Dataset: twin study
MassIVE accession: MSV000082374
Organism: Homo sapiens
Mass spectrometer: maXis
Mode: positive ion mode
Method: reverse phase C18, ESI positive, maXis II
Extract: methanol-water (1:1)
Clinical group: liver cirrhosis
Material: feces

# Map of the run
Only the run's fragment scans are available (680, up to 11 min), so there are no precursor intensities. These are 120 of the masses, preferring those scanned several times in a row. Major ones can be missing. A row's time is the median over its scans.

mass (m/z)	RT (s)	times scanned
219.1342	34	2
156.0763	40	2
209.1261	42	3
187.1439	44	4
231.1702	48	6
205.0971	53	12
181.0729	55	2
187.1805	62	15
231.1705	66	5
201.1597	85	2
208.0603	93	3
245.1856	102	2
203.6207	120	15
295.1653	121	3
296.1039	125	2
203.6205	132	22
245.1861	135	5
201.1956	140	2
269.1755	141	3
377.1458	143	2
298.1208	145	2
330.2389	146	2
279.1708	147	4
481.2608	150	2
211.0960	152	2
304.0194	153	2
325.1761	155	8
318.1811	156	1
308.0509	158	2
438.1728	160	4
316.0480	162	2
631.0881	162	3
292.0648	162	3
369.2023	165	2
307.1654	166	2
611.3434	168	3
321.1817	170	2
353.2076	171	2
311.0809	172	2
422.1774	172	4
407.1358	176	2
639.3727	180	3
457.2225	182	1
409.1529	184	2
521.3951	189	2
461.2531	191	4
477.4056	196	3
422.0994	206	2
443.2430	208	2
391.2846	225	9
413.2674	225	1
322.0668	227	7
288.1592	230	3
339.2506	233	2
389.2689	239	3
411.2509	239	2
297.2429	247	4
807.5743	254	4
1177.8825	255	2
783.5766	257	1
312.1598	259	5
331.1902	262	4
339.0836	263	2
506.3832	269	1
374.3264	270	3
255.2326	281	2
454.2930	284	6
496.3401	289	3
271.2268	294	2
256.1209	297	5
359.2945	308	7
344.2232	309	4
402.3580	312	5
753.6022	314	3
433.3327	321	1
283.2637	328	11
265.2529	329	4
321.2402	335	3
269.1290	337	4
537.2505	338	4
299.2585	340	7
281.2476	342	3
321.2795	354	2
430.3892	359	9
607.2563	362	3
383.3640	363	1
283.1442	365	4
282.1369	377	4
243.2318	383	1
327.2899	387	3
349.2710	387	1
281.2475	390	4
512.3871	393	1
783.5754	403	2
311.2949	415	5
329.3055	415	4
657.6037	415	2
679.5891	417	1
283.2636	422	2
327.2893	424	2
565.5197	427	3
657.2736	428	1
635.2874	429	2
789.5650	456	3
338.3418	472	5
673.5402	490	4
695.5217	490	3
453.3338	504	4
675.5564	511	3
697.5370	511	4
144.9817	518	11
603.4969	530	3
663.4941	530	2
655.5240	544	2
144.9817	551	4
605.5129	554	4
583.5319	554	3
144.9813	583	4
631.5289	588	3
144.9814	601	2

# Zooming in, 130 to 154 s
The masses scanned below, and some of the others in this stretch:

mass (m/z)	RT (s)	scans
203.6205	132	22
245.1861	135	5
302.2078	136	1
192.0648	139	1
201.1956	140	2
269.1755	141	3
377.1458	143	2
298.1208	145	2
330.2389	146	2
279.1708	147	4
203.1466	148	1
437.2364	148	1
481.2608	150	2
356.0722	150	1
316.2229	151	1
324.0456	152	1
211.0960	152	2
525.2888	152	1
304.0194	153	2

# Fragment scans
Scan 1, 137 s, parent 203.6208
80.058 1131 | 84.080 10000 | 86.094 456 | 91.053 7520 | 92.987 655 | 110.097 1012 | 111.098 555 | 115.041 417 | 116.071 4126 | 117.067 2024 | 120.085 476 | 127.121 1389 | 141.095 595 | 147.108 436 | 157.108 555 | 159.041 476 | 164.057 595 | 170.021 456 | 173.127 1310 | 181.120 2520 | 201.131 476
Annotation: Formula: undetermined. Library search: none.

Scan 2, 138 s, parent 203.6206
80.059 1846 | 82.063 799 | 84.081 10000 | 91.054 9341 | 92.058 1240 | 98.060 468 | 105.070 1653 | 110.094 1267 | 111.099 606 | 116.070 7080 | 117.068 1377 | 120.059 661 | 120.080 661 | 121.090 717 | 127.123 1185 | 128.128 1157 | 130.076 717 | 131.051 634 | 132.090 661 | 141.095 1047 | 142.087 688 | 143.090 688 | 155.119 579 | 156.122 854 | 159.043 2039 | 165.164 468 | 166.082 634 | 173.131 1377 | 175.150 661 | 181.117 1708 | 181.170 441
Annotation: Formula: undetermined. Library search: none.

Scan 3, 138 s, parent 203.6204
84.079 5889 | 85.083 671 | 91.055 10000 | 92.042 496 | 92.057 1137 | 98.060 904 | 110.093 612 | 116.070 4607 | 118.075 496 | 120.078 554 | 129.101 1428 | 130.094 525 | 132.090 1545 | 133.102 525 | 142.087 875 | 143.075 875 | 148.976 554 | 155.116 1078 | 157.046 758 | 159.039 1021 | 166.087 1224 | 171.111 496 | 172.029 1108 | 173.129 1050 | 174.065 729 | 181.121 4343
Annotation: Formula: undetermined. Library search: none.

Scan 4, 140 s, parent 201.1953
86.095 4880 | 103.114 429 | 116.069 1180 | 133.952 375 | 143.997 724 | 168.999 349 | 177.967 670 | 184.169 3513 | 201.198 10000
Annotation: Precursor loses NH3 to 184.169. Ranked ion formulas (unconfirmed): C11H25N2O+, score 0.88. The first would be C11H24N2O as [M+H]+. Assuming C11H25N2O+: peaks explained: 184.169 C11H22NO+, 86.095 C5H12N+. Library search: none.

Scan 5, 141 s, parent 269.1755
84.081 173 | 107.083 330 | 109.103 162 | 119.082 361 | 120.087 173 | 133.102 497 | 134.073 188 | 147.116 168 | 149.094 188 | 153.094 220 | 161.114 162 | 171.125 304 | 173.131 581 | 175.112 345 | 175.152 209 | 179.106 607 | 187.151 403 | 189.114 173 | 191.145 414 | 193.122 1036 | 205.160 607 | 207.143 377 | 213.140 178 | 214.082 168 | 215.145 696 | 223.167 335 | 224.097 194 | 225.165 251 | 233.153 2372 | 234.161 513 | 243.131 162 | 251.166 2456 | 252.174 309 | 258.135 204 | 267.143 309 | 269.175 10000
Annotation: The ion is C15H25O4+. A better scan would help confirm this.

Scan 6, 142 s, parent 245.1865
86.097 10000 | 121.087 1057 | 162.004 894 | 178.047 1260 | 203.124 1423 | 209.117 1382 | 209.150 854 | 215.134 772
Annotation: Best ion formula, uncertain: C12H25N2O3+. Likely class: Carboxylic acids and derivatives.
Possible structures for C12H24N2O3 [M+H]+ (probability):
- Leucylleucine, CC(C)CC(N)C(=O)NC(CC(C)C)C(=O)O: 0.30
- something else: 0.70
Annotated peaks:
- 86.097 C5H12N+

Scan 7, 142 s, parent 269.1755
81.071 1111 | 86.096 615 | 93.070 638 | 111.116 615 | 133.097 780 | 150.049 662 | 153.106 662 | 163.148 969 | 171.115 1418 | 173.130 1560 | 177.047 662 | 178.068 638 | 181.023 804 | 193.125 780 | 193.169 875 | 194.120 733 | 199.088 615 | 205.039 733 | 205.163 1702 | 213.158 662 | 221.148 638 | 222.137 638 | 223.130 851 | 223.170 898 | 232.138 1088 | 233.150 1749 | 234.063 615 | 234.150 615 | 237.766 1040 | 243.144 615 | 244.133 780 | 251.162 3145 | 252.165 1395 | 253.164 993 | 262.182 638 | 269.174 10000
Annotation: Precursor loses CH2O2 to 223.170. Low-mass fragments fit 163.148 C12H19+, 111.116 C8H15+, 93.070 C7H9+, 86.096 C5H12N+. Commonly read as 86.096 (leucine or isoleucine immonium), though other structures fit. Formula: undetermined. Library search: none.

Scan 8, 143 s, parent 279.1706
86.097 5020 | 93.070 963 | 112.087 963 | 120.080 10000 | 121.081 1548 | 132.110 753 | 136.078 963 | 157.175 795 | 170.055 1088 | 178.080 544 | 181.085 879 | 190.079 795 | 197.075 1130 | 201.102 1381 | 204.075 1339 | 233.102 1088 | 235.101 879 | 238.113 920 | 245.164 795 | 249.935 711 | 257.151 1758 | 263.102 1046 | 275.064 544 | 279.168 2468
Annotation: Ion C15H23N2O3+, likely [M+H]+ of C15H22N2O3; structure open. Likely class: Carboxylic acids and derivatives.
Annotated peaks:
- 86.097 C5H12N+
- 93.070 C7H9+
- 120.080 C8H10N+
- 181.085 C10H13O3+ (C5H10N2 lost)
- 201.102 C12H13N2O+
- 279.168 precursor

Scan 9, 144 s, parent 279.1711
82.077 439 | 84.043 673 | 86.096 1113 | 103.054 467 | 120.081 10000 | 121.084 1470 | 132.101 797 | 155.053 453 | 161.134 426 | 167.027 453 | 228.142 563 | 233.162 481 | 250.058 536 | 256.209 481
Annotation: Ion C15H23N2O3+, likely [M+H]+ of C15H22N2O3; structure open. A better scan would help confirm this.
Annotated peaks:
- 84.043 C4H6NO+
- 86.096 C5H12N+
- 103.054 C8H7+
- 120.081 C8H10N+
- 132.101 C6H14NO2+

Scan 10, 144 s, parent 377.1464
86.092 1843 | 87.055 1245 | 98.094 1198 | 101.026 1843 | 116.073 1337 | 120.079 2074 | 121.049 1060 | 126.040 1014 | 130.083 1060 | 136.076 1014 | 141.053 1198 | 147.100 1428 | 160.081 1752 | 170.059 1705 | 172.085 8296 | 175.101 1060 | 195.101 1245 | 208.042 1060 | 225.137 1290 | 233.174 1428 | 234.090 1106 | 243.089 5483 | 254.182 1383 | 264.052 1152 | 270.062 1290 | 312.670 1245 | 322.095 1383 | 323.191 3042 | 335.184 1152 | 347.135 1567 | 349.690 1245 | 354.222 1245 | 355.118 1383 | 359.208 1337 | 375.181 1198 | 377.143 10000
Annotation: Best ion formula, uncertain: C17H21N4O6+.

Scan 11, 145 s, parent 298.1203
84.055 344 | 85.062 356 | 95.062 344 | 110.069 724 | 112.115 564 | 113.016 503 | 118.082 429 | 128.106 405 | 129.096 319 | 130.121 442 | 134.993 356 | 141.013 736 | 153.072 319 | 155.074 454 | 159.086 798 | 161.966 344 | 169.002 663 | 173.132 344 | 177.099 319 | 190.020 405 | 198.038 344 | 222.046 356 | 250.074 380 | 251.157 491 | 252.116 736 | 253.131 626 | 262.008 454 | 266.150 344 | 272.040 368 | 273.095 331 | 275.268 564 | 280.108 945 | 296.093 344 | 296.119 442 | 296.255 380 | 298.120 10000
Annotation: Best ion formula, uncertain: C15H21ClNO3+.

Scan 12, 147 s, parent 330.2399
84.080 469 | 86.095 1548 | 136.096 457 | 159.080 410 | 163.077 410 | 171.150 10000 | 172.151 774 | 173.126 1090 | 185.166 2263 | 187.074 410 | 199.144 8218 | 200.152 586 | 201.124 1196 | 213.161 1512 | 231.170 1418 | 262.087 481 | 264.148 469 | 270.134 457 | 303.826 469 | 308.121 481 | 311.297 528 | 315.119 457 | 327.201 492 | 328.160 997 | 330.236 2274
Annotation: Best ion formula, uncertain: C16H32N3O4+. A better scan would help confirm this.
Possible structures for C16H31N3O4 [M+H]+ (probability):
- Ile-Val-Val, CCC(C)C(N)C(=O)NC(C(=O)NC(C(=O)O)C(C)C)C(C)C: 0.29
- Leu-Val-Val, CC(C)CC(N)C(=O)NC(C(=O)NC(C(=O)O)C(C)C)C(C)C: 0.07
- Val-Ile-Val, CCC(C)C(NC(=O)C(N)C(C)C)C(=O)NC(C(=O)O)C(C)C: 0.07
- Val-Leu-Val, CC(C)CC(NC(=O)C(N)C(C)C)C(=O)NC(C(=O)O)C(C)C: 0.03
- something else: 0.54
Annotated peaks:
- 84.080 C5H10N+
- 136.096 C5H14NO3+
- 159.080 C11H11O+
- 171.150 C9H19N2O+
- 199.144 C10H19N2O2+
- 201.124 C9H17N2O3+
- 231.170 C11H23N2O3+ (C5H9NO lost)
- 330.236 precursor

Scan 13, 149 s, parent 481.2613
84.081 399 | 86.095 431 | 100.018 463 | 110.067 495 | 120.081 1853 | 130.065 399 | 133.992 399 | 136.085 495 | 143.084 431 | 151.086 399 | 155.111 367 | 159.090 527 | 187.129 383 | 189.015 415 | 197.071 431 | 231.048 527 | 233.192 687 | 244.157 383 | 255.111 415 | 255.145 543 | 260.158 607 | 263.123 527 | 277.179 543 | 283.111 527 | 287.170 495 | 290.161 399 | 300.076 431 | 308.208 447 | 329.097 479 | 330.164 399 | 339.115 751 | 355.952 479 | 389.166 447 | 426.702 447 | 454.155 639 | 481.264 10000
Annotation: Low-mass fragments fit 159.090 C10H11N2+, 130.065 C9H8N+, 120.081 C8H10N+, 86.095 C5H12N+, 84.081 C5H10N+. Commonly read as 159.090 (tryptophan immonium), 130.065 (indole methylene), 120.081 (phenylalanine immonium), though other structures fit. Formula: undetermined. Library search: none.

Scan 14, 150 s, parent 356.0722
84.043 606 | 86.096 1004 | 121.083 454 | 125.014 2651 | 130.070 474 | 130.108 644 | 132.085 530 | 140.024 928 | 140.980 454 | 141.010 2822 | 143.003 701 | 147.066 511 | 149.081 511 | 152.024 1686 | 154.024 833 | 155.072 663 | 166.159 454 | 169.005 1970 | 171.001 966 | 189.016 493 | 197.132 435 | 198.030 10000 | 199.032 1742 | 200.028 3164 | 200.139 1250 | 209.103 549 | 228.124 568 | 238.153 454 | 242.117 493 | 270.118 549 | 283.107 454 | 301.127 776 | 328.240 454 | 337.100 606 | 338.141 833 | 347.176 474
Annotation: Best ion formula, uncertain: C16H19ClNO4S+.
Possible structures for C16H18ClNO4S [M+H]+ (probability):
- CSC1CCN(C(C(=O)O)c2ccccc2Cl)CC1=CC(=O)O (in silico): 0.11
- COC(=O)C(c1ccccc1Cl)N1CCC(S)C(=CC(=O)O)C1: 0.03
- something else: 0.86
Annotated peaks:
- 86.096 C5H12N+
- 125.014 C7H6Cl+
- 132.085 C6H14NS+
- 141.010 C7H6ClO+
- 147.066 C6H11O4+
- 149.081 C6H13O4+
- 169.005 C8H6ClO2+
- 197.132 C15H17+
- 198.030 C9H9ClNO2+
- 200.028 C9H11ClNS+
- 242.117 C15H16NO2+

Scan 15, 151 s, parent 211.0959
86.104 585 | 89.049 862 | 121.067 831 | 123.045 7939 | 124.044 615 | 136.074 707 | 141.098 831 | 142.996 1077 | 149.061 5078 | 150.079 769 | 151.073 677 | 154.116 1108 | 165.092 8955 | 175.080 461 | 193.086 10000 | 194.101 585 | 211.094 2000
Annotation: Ion C11H15O4+, likely [M+H]+ of C11H14O4; structure open. A better scan would help confirm this.
Annotated peaks:
- 123.045 C7H7O2+ (C4H8O2 lost)
- 193.086 C11H13O3+ (H2O lost)
- 211.094 precursor

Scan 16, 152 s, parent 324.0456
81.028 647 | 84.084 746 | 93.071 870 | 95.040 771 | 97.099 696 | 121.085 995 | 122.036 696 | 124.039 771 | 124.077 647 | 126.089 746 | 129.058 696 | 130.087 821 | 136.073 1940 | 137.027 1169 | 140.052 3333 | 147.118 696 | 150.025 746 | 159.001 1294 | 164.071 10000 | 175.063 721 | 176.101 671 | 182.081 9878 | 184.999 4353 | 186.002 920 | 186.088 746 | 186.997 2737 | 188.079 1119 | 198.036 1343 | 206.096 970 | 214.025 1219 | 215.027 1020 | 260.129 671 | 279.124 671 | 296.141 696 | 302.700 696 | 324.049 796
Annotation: Low-mass fragments fit 121.085 C5H13O3+. Formula: undetermined. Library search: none.

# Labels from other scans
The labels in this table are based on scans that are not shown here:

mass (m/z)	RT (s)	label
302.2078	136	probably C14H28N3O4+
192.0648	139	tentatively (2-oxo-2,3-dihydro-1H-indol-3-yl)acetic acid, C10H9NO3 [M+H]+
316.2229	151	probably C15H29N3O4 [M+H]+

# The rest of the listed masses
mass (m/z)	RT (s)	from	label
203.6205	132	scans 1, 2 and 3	unknown
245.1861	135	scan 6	tentatively C12H25N2O3+
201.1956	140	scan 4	unknown
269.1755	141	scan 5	probably C15H25O4+
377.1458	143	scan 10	tentatively C17H21N4O6+
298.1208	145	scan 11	tentatively C15H21ClNO3+
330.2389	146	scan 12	tentatively C16H32N3O4+
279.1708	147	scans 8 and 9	probably C15H22N2O3 [M+H]+
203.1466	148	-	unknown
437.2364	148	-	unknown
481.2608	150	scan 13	unknown
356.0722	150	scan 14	tentatively C16H19ClNO4S+
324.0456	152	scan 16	unknown
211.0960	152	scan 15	probably C11H14O4 [M+H]+
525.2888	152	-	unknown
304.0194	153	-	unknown